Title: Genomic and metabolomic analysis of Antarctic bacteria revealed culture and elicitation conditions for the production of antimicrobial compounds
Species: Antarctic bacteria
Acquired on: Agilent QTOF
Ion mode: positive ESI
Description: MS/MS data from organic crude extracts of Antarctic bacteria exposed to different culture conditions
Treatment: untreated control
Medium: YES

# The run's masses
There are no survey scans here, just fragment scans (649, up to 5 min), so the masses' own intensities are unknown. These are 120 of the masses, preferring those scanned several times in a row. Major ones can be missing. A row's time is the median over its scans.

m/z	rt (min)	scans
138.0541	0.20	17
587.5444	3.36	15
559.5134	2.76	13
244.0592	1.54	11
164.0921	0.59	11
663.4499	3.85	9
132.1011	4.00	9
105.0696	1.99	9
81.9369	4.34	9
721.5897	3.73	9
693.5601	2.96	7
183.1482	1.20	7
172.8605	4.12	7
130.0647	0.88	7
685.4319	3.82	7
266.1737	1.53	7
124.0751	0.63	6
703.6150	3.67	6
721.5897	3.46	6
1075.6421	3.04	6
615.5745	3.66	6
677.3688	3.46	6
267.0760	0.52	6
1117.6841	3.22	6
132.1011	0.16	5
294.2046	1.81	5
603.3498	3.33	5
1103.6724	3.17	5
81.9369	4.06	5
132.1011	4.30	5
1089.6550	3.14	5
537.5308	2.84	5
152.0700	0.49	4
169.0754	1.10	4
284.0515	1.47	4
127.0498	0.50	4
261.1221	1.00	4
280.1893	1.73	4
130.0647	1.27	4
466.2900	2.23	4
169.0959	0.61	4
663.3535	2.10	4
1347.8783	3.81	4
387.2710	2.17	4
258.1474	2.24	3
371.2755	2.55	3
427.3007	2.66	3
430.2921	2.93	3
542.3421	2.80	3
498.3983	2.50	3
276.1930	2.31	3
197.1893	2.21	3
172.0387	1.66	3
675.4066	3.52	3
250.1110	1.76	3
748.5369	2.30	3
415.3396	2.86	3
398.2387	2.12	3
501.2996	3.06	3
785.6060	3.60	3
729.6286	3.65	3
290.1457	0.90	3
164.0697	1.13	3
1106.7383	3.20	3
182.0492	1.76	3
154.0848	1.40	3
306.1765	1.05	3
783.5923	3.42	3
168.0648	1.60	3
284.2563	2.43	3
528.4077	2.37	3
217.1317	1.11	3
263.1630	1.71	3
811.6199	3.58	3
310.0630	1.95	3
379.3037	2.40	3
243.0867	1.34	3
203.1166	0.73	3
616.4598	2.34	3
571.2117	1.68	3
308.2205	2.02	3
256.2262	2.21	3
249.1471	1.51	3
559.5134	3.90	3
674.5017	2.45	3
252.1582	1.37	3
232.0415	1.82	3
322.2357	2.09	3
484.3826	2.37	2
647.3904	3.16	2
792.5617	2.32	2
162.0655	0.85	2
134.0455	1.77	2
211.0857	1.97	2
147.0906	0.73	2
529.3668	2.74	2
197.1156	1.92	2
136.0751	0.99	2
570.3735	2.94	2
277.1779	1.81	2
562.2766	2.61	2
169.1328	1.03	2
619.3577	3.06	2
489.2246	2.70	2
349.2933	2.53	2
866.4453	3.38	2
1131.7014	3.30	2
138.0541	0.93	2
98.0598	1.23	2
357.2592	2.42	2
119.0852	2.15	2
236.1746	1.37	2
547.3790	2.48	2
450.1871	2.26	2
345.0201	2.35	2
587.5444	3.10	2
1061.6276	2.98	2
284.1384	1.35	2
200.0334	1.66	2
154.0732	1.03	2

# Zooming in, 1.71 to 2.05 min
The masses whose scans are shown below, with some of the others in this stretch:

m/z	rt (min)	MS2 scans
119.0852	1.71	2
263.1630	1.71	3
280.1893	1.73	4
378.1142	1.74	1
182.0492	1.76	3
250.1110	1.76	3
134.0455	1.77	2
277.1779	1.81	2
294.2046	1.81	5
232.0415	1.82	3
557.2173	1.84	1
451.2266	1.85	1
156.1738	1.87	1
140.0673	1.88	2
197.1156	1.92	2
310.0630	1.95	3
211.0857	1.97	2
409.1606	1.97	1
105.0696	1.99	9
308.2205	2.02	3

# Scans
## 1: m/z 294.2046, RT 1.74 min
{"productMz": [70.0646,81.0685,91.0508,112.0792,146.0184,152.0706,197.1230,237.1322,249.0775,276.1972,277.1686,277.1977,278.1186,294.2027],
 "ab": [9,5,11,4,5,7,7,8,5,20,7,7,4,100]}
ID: Ion formula probably C17H28NO3+.

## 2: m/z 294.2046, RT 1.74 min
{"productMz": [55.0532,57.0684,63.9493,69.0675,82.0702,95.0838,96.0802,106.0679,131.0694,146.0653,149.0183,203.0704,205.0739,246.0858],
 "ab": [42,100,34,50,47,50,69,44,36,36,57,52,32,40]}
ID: Ion formula C17H28NO3+; adduct and structure open. Much of the strong signal is not assigned to this ion.

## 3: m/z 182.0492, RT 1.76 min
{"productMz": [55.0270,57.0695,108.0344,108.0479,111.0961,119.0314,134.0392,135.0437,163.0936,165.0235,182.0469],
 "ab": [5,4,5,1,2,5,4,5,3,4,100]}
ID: Ion formula C6H8N5S+; adduct and structure open. This scan alone may not settle the call.

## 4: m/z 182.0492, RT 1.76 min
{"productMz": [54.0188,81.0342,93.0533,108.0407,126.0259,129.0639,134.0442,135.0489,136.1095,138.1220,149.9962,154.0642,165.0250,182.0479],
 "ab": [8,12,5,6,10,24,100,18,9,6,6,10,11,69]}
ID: Tentatively 6-Methylthioguanine, CSc1nc(N)nc2[nH]cnc12 (C6H7N5S, [M+H]+). This scan alone may not settle the call.
Fragment ions:
  m/z 134.0442 C5H4N5+ loss of CH4S
  m/z 182.0479 precursor
Structure candidates for C6H7N5S [M+H]+, most likely first:
  6-Methylthioguanine, CSc1nc(N)nc2[nH]cnc12 (57%)
  something else (43%)

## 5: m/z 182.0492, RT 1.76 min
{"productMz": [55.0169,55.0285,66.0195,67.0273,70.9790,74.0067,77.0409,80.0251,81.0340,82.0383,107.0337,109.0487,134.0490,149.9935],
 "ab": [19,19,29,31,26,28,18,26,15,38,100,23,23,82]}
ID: [M+H]+ of C6H7N5S, probably 6-Methylthioguanine, CSc1nc(N)nc2[nH]cnc12. Class: Imidazopyrimidines.
Fragment ions:
  m/z 55.0285 C2H3N2+
  m/z 67.0273 C3H3N2+
  m/z 74.0067 C2H4NS+
  m/z 80.0251 C3H2N3+
  m/z 82.0383 C3H4N3+
  m/z 107.0337 C4H3N4+ loss of C2H5NS
Structure candidates for C6H7N5S [M+H]+, most likely first:
  6-Methylthioguanine, CSc1nc(N)nc2[nH]cnc12 (71%)
  2-methylsulfanyl-5H-purin-6-amine, CSC1=NC2=NC=NC2C(N)=N1 (3%)
  1-Methylthioguanine, Cn1c(N)nc2nc[nH]c2c1=S (3%)
  something else (23%)

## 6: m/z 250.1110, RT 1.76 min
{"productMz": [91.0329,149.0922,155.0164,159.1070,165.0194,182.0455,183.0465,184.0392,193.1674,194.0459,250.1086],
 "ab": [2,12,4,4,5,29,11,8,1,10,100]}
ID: Ion formula C11H16N5S+; adduct and structure open. This scan alone may not settle the call.

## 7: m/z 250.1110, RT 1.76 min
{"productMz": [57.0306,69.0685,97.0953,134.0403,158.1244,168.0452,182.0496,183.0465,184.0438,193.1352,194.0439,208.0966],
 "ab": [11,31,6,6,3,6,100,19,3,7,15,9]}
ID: C11H16N5S+; most likely C11H15N5S as [M+H]+. No structure assigned. Class: Imidazopyrimidines. This scan alone may not settle the call.
Fragment ions:
  m/z 69.0685 C5H9+
  m/z 182.0496 C6H8N5S+ loss of C5H8
Structure candidates for C11H15N5S [M+H]+, most likely first:
  N-(3-methylbut-2-enyl)-2-methylsulfanyl-7H-purin-6-amine, CSc1nc(NCC=C(C)C)c2[nH]cnc2n1 (22%)
  something else (78%)

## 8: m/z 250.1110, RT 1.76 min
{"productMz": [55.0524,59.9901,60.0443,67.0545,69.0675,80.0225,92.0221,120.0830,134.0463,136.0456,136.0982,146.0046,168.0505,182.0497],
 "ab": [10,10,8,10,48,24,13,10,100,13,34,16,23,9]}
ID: Ion formula probably C11H16N5S+.
Fragment ions:
  m/z 59.9901 CH2NS+
  m/z 67.0545 C5H7+
  m/z 80.0225 C3H2N3+
  m/z 134.0463 C5H4N5+
  m/z 182.0497 C6H8N5S+ loss of C5H8
Structure candidates for C11H15N5S [M+H]+, most likely first:
  N-(3-methylbut-2-enyl)-2-methylsulfanyl-7H-purin-6-amine, CSc1nc(NCC=C(C)C)c2[nH]cnc2n1 (44%)
  something else (56%)

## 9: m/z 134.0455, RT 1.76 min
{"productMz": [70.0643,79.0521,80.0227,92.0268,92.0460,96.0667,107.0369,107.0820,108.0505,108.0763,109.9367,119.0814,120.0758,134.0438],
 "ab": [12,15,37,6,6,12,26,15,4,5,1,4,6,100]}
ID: Low-mass fragments fit 80.0227 C3H2N3+, 70.0643 C4H8N+. No confident formula. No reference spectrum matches.

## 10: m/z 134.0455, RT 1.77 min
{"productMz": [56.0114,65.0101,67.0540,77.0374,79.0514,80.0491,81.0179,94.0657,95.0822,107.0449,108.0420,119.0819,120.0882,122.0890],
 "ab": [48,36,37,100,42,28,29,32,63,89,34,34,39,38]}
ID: Ion formula probably C5H4N5+. This scan alone may not settle the call. Much of the strong signal is not assigned to this ion.

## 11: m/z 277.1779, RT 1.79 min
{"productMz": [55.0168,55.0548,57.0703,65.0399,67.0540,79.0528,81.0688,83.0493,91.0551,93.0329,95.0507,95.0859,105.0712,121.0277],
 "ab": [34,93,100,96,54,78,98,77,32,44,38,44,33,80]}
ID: Ion formula probably C17H25O3+.
Fragment ions:
  m/z 55.0168 C3H3O+
  m/z 55.0548 C4H7+
  m/z 57.0703 C4H9+
  m/z 65.0399 C5H5+
  m/z 67.0540 C5H7+
  m/z 79.0528 C6H7+
  m/z 81.0688 C6H9+
  m/z 83.0493 C5H7O+
  m/z 91.0551 C7H7+
  m/z 93.0329 C6H5O+
  m/z 95.0859 C7H11+
  m/z 105.0712 C8H9+
  m/z 121.0277 C7H5O2+

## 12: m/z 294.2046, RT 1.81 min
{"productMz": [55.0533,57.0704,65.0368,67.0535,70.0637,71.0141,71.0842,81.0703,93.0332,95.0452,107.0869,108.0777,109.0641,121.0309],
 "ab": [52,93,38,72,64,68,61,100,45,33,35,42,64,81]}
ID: Ion formula probably C17H28NO3+.
Fragment ions:
  m/z 55.0533 C4H7+
  m/z 57.0704 C4H9+
  m/z 65.0368 C5H5+
  m/z 67.0535 C5H7+
  m/z 70.0637 C4H8N+
  m/z 71.0141 C3H3O2+
  m/z 71.0842 C5H11+
  m/z 81.0703 C6H9+
  m/z 93.0332 C6H5O+
  m/z 109.0641 C7H9O+

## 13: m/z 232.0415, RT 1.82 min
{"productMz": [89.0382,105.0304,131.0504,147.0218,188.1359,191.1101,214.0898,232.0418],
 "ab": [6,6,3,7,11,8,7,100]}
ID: Ion formula probably C10H11NNaO2S+. This ion alone may not settle the call.

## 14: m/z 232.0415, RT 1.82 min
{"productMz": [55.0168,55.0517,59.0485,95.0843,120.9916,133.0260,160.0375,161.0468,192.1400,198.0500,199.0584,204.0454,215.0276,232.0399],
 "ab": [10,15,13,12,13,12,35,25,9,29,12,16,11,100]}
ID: Precursor loses CO to 204.0454. Low-mass fragments fit 55.0168 C3H3O+. No confident formula. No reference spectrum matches.

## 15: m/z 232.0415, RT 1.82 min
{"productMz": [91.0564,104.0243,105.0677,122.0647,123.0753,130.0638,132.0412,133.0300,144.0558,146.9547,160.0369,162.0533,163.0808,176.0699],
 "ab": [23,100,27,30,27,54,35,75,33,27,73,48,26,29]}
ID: No confident formula. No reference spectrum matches.

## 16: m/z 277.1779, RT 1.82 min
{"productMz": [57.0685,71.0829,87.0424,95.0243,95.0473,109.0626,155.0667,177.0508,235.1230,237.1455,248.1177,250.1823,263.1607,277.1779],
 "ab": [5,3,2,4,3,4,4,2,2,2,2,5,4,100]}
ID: Low-mass fragments fit 87.0424 C4H7O2+, 57.0685 C4H9+. No confident formula. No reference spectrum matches.

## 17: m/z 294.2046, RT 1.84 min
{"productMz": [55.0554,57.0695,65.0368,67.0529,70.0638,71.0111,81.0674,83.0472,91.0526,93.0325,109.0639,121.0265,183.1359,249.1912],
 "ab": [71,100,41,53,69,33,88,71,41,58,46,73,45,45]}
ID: Ion formula probably C17H28NO3+.
Fragment ions:
  m/z 55.0554 C4H7+
  m/z 57.0695 C4H9+
  m/z 65.0368 C5H5+
  m/z 67.0529 C5H7+
  m/z 70.0638 C4H8N+
  m/z 71.0111 C3H3O2+
  m/z 83.0472 C5H7O+
  m/z 91.0526 C7H7+
  m/z 93.0325 C6H5O+
  m/z 109.0639 C7H9O+
  m/z 121.0265 C7H5O2+
  m/z 183.1359 C11H19O2+

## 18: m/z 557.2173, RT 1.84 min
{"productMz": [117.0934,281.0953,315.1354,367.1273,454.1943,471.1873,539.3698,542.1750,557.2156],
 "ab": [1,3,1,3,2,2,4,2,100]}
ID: Ion formula C24H38NaO13+; adduct and structure open. This scan alone may not settle the call.

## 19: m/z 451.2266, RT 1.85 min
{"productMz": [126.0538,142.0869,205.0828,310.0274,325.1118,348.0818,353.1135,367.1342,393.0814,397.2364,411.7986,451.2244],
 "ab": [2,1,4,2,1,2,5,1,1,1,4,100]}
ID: Ion formula C22H36NaO8+; adduct and structure open. This ion alone may not settle the call.

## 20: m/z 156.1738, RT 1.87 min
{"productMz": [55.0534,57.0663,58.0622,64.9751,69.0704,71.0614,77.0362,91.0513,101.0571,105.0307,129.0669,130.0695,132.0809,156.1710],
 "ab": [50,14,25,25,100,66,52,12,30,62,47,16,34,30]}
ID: Ion formula C10H22N+; adduct and structure open. Much of the strong signal is not assigned to this ion.

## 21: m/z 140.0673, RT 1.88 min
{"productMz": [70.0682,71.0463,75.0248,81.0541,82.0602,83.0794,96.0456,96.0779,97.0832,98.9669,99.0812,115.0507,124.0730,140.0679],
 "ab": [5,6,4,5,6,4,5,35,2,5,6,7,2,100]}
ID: Ion formula probably C5H11NNaO2+. This scan alone may not settle the call.

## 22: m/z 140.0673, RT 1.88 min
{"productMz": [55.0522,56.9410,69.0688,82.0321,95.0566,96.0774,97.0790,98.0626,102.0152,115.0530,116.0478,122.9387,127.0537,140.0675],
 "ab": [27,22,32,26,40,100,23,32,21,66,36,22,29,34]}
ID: Ion formula probably C5H11NNaO2+. This scan alone may not settle the call. Much of the strong signal is not assigned to this ion.

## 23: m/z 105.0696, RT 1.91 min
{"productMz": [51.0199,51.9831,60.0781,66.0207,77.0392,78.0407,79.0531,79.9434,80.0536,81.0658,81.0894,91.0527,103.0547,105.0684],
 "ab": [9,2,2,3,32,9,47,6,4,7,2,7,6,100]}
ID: Ion formula C8H9+; adduct and structure open. This scan alone may not settle the call.
Fragment ions:
  m/z 77.0392 C6H5+ loss of C2H4
  m/z 79.0531 C6H7+ loss of C2H2
  m/z 91.0527 C7H7+ loss of CH2
  m/z 105.0684 precursor

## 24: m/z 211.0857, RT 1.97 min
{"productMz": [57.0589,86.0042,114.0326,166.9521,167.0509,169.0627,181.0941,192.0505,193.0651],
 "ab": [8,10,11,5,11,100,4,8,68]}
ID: Ion formula probably C13H11N2O+.
Fragment ions:
  m/z 169.0627 C12H9O+ loss of CH2N2
Structure candidates for C13H10N2O [M+H]+, most likely first:
  5-phenyl-1,3-benzoxazol-2-amine, Nc1nc2cc(-c3ccccc3)ccc2o1 (12%)
  something else (88%)

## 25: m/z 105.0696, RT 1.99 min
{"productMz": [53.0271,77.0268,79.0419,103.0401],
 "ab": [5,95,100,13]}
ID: Ion formula C8H9+; adduct and structure open. This scan alone may not settle the call.

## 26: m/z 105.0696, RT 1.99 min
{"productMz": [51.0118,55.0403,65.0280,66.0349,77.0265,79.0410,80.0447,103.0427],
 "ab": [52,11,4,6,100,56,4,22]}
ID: Ion formula C8H9+; adduct and structure open. This scan alone may not settle the call. Much of the strong signal is not assigned to this ion.

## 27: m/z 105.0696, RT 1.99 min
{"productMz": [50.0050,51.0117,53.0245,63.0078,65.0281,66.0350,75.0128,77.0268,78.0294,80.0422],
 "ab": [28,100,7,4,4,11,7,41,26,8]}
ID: Ion formula probably C8H9+. Much of the strong signal is not assigned to this ion.

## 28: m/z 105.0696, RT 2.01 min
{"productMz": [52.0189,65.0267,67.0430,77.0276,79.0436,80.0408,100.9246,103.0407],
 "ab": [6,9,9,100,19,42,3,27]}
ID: Ion formula probably C8H9+. Much of the strong signal is not assigned to this ion.

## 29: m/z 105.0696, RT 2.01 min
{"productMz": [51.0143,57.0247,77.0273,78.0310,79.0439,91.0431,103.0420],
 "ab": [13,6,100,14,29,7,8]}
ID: Ion formula probably C8H9+. This scan alone may not settle the call. Much of the strong signal is not assigned to this ion.

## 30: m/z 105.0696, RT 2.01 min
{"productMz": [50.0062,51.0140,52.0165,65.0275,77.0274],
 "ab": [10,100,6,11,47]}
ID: Ion formula probably C8H9+. Much of the strong signal is not assigned to this ion.

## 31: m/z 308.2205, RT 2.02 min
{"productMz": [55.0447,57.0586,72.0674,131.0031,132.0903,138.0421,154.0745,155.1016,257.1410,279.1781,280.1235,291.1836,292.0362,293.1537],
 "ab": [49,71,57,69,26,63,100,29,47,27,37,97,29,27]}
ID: Ion formula probably C18H30NO3+. This scan alone may not settle the call.

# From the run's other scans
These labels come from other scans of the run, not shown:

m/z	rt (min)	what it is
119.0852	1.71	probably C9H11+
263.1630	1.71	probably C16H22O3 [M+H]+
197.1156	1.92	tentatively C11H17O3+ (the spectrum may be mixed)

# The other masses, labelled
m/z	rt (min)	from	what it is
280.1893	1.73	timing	probably [M+NH4]+ of the molecule that gives 263.1630 (C16H22O3)
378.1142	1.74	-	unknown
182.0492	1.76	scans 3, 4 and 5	likely 6-Methylthioguanine, C6H7N5S [M+H]+
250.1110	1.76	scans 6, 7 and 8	probably C11H15N5S [M+H]+
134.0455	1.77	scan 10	tentatively C5H4N5+ (the spectrum may be mixed)
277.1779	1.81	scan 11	tentatively C17H25O3+
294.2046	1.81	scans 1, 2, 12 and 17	tentatively C17H28NO3+
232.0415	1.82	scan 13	tentatively C10H11NNaO2S+
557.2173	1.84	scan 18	probably C24H38NaO13+
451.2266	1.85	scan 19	probably C22H36NaO8+
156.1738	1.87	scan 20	probably C10H22N+ (the spectrum may be mixed)
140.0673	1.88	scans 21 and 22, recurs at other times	tentatively C5H11NNaO2+ (perhaps background, or a peak's tail)
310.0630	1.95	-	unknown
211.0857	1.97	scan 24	tentatively C13H11N2O+
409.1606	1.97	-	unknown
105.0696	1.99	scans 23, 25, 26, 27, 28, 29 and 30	probably C8H9+
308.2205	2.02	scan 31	tentatively C18H30NO3+

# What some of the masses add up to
- At 1.71 min, 2 masses probably come from one molecule, C16H22O3: 263.1630 [M+H]+ and 280.1893 [M+NH4]+.